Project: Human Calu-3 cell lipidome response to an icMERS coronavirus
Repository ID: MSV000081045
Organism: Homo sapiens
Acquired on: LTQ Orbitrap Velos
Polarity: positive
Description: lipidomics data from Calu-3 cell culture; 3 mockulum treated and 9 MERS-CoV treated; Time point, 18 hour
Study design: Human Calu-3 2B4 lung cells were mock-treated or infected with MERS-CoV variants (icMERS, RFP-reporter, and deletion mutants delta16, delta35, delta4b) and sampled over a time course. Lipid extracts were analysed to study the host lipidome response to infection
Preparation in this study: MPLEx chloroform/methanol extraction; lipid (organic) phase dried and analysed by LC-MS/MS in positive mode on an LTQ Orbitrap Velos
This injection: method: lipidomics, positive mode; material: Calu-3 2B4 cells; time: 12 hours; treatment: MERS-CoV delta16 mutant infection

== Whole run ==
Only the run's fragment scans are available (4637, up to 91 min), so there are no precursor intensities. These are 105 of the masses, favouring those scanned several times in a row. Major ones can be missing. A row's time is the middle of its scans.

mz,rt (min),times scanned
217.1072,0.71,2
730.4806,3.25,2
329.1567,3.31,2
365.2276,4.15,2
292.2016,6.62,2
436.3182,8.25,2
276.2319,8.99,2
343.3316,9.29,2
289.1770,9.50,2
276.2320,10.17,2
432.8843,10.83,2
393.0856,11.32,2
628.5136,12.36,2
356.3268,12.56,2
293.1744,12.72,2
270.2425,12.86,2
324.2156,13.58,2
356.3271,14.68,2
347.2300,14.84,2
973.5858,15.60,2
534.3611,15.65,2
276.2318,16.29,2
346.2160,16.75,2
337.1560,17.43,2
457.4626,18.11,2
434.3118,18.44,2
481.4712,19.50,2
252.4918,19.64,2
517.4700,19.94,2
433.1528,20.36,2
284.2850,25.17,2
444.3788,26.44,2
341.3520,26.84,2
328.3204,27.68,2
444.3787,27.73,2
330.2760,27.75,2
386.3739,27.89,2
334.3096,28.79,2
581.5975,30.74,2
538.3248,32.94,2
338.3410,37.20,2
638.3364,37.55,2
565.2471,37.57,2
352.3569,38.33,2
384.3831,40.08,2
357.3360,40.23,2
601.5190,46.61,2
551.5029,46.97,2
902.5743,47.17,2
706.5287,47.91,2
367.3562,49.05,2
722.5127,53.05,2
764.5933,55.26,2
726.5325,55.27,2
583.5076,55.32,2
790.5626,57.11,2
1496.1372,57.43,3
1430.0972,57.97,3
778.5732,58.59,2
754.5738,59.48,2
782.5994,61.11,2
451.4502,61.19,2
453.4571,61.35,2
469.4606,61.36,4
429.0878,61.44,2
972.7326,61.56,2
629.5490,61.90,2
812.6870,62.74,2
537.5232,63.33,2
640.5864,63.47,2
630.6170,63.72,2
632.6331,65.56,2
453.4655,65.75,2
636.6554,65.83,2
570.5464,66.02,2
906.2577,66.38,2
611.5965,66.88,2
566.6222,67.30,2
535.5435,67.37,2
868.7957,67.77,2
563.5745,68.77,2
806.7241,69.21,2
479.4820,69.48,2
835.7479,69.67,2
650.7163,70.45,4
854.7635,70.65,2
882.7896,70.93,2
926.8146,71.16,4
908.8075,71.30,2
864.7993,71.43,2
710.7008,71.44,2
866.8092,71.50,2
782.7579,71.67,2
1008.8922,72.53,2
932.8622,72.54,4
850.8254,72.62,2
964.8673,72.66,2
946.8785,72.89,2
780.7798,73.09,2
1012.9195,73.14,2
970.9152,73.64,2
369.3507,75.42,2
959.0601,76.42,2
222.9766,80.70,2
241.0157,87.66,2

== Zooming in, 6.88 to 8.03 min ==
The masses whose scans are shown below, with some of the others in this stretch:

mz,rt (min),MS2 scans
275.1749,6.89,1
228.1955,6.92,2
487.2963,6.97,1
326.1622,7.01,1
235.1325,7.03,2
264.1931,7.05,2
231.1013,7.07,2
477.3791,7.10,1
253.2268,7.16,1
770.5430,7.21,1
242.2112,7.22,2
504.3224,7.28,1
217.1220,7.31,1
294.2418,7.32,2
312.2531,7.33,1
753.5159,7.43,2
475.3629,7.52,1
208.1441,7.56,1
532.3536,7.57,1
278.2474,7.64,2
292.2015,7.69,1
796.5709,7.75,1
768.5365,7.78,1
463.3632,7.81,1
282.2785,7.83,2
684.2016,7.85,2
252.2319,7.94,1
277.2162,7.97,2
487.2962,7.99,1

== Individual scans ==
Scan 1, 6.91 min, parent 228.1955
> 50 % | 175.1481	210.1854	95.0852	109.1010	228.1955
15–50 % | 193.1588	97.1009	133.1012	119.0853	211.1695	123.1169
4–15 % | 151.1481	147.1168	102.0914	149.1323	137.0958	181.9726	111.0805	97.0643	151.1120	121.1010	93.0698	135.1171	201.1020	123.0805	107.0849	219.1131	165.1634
The ion is C13H26NO2+. Class: Fatty Acyls.
Peak assignments: 228.1955 precursor | 211.1695 C13H23O2+ loss of NH3 | 210.1854 C13H24NO+ loss of H2O | 193.1588 C13H21O+ loss of H2O + NH3 | 175.1481 C13H19+ loss of 2 H2O + NH3 | 165.1634 C12H21+ loss of CH5NO2 | 151.1481 C11H19+ loss of C2H7NO2 | 151.1120 C10H15O+ | 149.1323 C11H17+ | 147.1168 C11H15+ | 135.1171 C10H15+ | 133.1012 C10H13+ | 123.1169 C9H15+ | 123.0805 C8H11O+ | 121.1010 C9H13+ | 119.0853 C9H11+ | 111.0805 C7H11O+ | 109.1010 C8H13+ | 107.0849 C8H11+ | 102.0914 C5H12NO+ | 97.1009 C7H13+ | 97.0643 C6H9O+ | 95.0852 C7H11+ | 93.0698 C7H9+

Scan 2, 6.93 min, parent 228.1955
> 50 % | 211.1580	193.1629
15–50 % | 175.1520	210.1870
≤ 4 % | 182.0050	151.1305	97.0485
The ion is C13H26NO2+. This scan alone may not settle the call.

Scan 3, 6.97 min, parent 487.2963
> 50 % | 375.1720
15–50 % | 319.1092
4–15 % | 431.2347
Tentatively CC(C)(C)c1cc2c(c(C(C)(C)C)c1)OP(=O)(O)Oc1c(cc(C(C)(C)C)cc1C(C)(C)C)C2 (C29H43O4P, [M+H]+). Class: Organic phosphoric acids and derivatives.
Candidates for C29H43O4P [M+H]+, with the chance of each: CC(C)(C)c1cc2c(c(C(C)(C)C)c1)OP(=O)(O)Oc1c(cc(C(C)(C)C)cc1C(C)(C)C)C2 53% | CC(C)(C)c1ccc2c(C(C)(C)C)c1Cc1c(C(C)(C)C)ccc(c1C(C)(C)C)OP(=O)(O)O2 4% | COP1(=O)Oc2c(cc(C(C)(C)C)cc2C(C)(C)C)-c2cc(C(C)(C)C)cc(C(C)(C)C)c2O1 4% | CC(C)(C)c1cc2c(c(C(C)(C)C)c1)Cc1c(cc(C(C)(C)C)cc1C(C)(C)C)OP(=O)(O)O2 4% | not listed 35%
Peak assignments: 431.2347 C25H36O4P+ loss of C4H8 | 375.1720 C21H28O4P+ | 319.1092 C17H20O4P+

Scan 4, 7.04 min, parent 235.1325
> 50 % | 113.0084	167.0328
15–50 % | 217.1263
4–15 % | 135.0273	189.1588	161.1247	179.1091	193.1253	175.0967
The ion is C14H19O3+. This scan alone may not settle the call. Some main peaks are unassigned, so the spectrum may be mixed.

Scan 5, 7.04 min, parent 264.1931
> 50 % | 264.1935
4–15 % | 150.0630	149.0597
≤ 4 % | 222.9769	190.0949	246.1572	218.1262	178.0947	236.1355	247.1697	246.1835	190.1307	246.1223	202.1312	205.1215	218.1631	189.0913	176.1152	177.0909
Ion formula probably C14H27NNaO2+. Another ion of the same compound would help confirm this.

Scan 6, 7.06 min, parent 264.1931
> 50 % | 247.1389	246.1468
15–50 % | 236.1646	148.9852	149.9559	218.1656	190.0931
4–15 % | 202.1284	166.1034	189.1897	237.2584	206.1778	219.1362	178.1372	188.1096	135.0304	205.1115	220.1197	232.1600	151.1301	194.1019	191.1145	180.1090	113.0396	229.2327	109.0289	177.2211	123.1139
Ion formula probably C14H27NNaO2+. Another ion of the same compound would help confirm this. Some main peaks are unassigned, so the spectrum may be mixed.

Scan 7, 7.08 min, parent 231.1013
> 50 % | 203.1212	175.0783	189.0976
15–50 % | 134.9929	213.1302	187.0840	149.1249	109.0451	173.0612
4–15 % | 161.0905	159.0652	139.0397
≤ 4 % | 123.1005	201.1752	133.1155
The ion is C14H15O3+. This scan alone may not settle the call. Some main peaks are unassigned, so the spectrum may be mixed.

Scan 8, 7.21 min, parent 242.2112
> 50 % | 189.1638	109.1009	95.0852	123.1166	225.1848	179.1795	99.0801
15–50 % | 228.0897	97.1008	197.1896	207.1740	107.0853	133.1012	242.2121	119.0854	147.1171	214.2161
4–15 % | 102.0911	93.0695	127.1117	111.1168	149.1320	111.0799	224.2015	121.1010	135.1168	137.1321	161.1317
The ion is C14H28NO2+.
Peak assignments: 242.2121 precursor | 225.1848 C14H25O2+ loss of NH3 | 224.2015 C14H26NO+ loss of H2O | 214.2161 C13H28NO+ loss of CO | 207.1740 C14H23O+ loss of H2O + NH3 | 197.1896 C13H25O+ loss of CH3NO | 189.1638 C14H21+ loss of 2 H2O + NH3 | 179.1795 C13H23+ loss of CH5NO2 | 161.1317 C12H17+ | 149.1320 C11H17+ | 147.1171 C11H15+ | 137.1321 C10H17+ | 133.1012 C10H13+ | 127.1117 C8H15O+ | 123.1166 C9H15+ | 121.1010 C9H13+ | 119.0854 C9H11+ | 111.1168 C8H15+ | 111.0799 C7H11O+ | 109.1009 C8H13+ | 107.0853 C8H11+ | 102.0911 C5H12NO+ | 99.0801 C6H11O+ | 97.1008 C7H13+ | 95.0852 C7H11+ | 93.0695 C7H9+

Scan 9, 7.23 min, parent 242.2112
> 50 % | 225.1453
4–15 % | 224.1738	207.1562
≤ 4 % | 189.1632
Ion formula probably C14H28NO2+. Some main peaks are unassigned, so the spectrum may be mixed.

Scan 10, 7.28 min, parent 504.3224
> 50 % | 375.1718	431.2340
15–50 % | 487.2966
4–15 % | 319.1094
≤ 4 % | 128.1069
Ion formula probably C29H47NO4P+.
Candidates for C29H43O4P [M+NH4]+, with the chance of each: CC(C)(C)c1cc2c(c(C(C)(C)C)c1)OP(=O)(O)Oc1c(cc(C(C)(C)C)cc1C(C)(C)C)C2 47% | not listed 53%
Peak assignments: 487.2966 C29H44O4P+ loss of NH3 | 431.2340 C25H36O4P+ loss of C4H11N | 375.1718 C21H28O4P+ | 319.1094 C17H20O4P+

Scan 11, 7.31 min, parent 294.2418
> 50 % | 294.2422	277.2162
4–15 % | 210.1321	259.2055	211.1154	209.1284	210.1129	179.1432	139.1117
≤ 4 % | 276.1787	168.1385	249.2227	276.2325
The ion is C18H32NO2+.
Peak assignments: 294.2422 precursor | 277.2162 C18H29O2+ loss of NH3 | 276.2325 C18H30NO+ loss of H2O | 259.2055 C18H27O+ loss of H2O + NH3 | 179.1432 C12H19O+ | 168.1385 C10H18NO+ | 139.1117 C9H15O+

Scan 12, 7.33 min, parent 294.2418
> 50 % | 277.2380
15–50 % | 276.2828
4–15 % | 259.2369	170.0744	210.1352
The ion is C18H32NO2+. This scan alone may not settle the call.

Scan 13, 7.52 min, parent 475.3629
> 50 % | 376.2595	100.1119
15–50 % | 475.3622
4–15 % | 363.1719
Small ions: 100.1119 C6H14N+. Ranked ion formulas (unconfirmed): C27H47N4O3+ 0.17. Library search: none.

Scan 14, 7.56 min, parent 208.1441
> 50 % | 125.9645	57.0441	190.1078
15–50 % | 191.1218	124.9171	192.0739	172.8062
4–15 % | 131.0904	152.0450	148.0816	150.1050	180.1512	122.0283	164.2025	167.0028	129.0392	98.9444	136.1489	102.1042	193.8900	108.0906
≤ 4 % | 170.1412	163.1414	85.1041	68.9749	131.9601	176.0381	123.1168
Ion formula probably C11H18N3O+. This scan alone may not settle the call. Some main peaks are unassigned, so the spectrum may be mixed.

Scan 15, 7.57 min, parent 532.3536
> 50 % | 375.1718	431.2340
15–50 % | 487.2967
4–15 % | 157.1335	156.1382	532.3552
Precursor loses C2H7N to 487.2967. Small ions: 157.1335 C8H17N2O+. No confident formula. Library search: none.

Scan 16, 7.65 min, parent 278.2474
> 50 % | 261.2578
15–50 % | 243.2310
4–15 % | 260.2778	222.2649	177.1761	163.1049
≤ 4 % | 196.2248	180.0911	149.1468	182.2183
The ion is C18H32NO+. This scan alone may not settle the call. Some main peaks are unassigned, so the spectrum may be mixed.

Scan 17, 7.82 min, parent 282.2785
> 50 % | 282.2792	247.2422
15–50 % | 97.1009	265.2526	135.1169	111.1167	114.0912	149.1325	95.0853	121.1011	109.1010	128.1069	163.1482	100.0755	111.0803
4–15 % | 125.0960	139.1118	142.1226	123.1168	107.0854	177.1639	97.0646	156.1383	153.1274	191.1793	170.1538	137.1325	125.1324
Lipid FA 18:1 amide (C18H35NO, [M+H]+), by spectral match. Belongs to fatty acid amide.
Peak assignments: 282.2792 precursor | 265.2526 C18H33O+ loss of NH3 | 247.2422 C18H31+ loss of H2O + NH3 | 170.1538 C10H20NO+ | 156.1383 C9H18NO+ | 153.1274 C10H17O+ | 149.1325 C11H17+ | 142.1226 C8H16NO+ | 139.1118 C9H15O+ | 137.1325 C10H17+ | 135.1169 C10H15+ | 128.1069 C7H14NO+ | 125.1324 C9H17+ | 125.0960 C8H13O+ | 123.1168 C9H15+ | 121.1011 C9H13+ | 114.0912 C6H12NO+ | 111.1167 C8H15+ | 111.0803 C7H11O+ | 109.1010 C8H13+ | 107.0854 C8H11+ | 100.0755 C5H10NO+ | 97.1009 C7H13+ | 97.0646 C6H9O+ | 95.0853 C7H11+

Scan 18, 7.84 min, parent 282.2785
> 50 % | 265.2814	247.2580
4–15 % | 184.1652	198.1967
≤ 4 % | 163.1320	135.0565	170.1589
Ion formula probably C18H36NO+. Some main peaks are unassigned, so the spectrum may be mixed.

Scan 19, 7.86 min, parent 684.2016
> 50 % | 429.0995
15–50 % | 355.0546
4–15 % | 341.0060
Reads as siloxane background ion. This scan alone may not settle the call.

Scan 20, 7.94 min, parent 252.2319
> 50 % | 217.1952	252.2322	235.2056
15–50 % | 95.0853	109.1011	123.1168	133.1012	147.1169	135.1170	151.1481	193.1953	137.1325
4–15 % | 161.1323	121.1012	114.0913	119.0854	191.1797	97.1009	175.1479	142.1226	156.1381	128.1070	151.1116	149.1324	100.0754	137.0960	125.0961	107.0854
C16H30NO+; most likely C16H29NO as [M+H]+. No structure assigned. Class: Fatty Acyls.
Peak assignments: 252.2322 precursor | 235.2056 C16H27O+ loss of NH3 | 217.1952 C16H25+ loss of H2O + NH3 | 193.1953 C14H25+ loss of C2H5NO | 191.1797 C14H23+ loss of C2H7NO | 175.1479 C13H19+ | 156.1381 C9H18NO+ loss of C7H12 | 151.1481 C11H19+ | 151.1116 C10H15O+ | 149.1324 C11H17+ | 142.1226 C8H16NO+ | 137.1325 C10H17+ | 137.0960 C9H13O+ | 135.1170 C10H15+ | 133.1012 C10H13+ | 128.1070 C7H14NO+ | 125.0961 C8H13O+ | 123.1168 C9H15+ | 121.1012 C9H13+ | 119.0854 C9H11+ | 114.0913 C6H12NO+ | 109.1011 C8H13+ | 107.0854 C8H11+ | 100.0754 C5H10NO+ | 97.1009 C7H13+ | 95.0853 C7H11+

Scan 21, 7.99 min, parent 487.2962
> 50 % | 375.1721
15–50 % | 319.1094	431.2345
Tentatively CC(C)(C)c1cc2c(c(C(C)(C)C)c1)OP(=O)(O)Oc1c(cc(C(C)(C)C)cc1C(C)(C)C)C2 (C29H43O4P, [M+H]+). Class: Organic phosphoric acids and derivatives.
Candidates for C29H43O4P [M+H]+, with the chance of each: CC(C)(C)c1cc2c(c(C(C)(C)C)c1)OP(=O)(O)Oc1c(cc(C(C)(C)C)cc1C(C)(C)C)C2 54% | CC(C)(C)c1ccc2c(C(C)(C)C)c1Cc1c(C(C)(C)C)ccc(c1C(C)(C)C)OP(=O)(O)O2 4% | COP1(=O)Oc2c(cc(C(C)(C)C)cc2C(C)(C)C)-c2cc(C(C)(C)C)cc(C(C)(C)C)c2O1 4% | CC(C)(C)c1cc2c(c(C(C)(C)C)c1)Cc1c(cc(C(C)(C)C)cc1C(C)(C)C)OP(=O)(O)O2 4% | not listed 34%
Peak assignments: 431.2345 C25H36O4P+ loss of C4H8 | 375.1721 C21H28O4P+ | 319.1094 C17H20O4P+

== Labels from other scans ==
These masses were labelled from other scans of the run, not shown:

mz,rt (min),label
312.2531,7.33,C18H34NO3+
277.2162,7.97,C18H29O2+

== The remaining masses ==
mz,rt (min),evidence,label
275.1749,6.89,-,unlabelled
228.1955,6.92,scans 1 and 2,C13H26NO2+
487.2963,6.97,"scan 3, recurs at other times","tentatively CC(C)(C)c1cc2c(c(C(C)(C)C)c1)OP(=O)(O)Oc1c(cc(C(C)(C)C)cc1C(C)(C)C)C2, C29H43O4P [M+H]+, usually a lab contaminant (perhaps background, or a peak's tail)"
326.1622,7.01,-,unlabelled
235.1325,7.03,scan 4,probably C14H19O3+ (the spectrum may be mixed)
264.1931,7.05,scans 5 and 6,tentatively C14H27NNaO2+
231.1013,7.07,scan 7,probably C14H15O3+ (the spectrum may be mixed)
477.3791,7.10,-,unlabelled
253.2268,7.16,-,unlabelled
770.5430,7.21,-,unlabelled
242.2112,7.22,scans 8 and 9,C14H28NO2+
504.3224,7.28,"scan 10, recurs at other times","tentatively C29H47NO4P+ (perhaps background, or a peak's tail)"
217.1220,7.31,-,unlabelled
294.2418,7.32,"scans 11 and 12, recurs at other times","C18H32NO2+ (perhaps background, or a peak's tail)"
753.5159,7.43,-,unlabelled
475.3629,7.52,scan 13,unlabelled
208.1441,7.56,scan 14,tentatively C11H18N3O+ (the spectrum may be mixed)
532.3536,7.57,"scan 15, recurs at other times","unlabelled (perhaps background, or a peak's tail)"
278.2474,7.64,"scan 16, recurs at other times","probably C18H32NO+ (the spectrum may be mixed) (perhaps background, or a peak's tail)"
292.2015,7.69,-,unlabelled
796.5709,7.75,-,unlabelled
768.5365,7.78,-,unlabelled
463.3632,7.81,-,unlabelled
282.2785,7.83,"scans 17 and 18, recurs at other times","putatively FA 18:1 amide, C18H35NO [M+H]+, usually a lab contaminant (perhaps background, or a peak's tail)"
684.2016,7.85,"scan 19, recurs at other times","probably a siloxane background ion (perhaps background, or a peak's tail)"
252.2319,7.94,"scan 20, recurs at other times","probably C16H29NO [M+H]+ (perhaps background, or a peak's tail)"
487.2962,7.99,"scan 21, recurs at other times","tentatively CC(C)(C)c1cc2c(c(C(C)(C)C)c1)OP(=O)(O)Oc1c(cc(C(C)(C)C)cc1C(C)(C)C)C2, C29H43O4P [M+H]+, usually a lab contaminant (perhaps background, or a peak's tail)"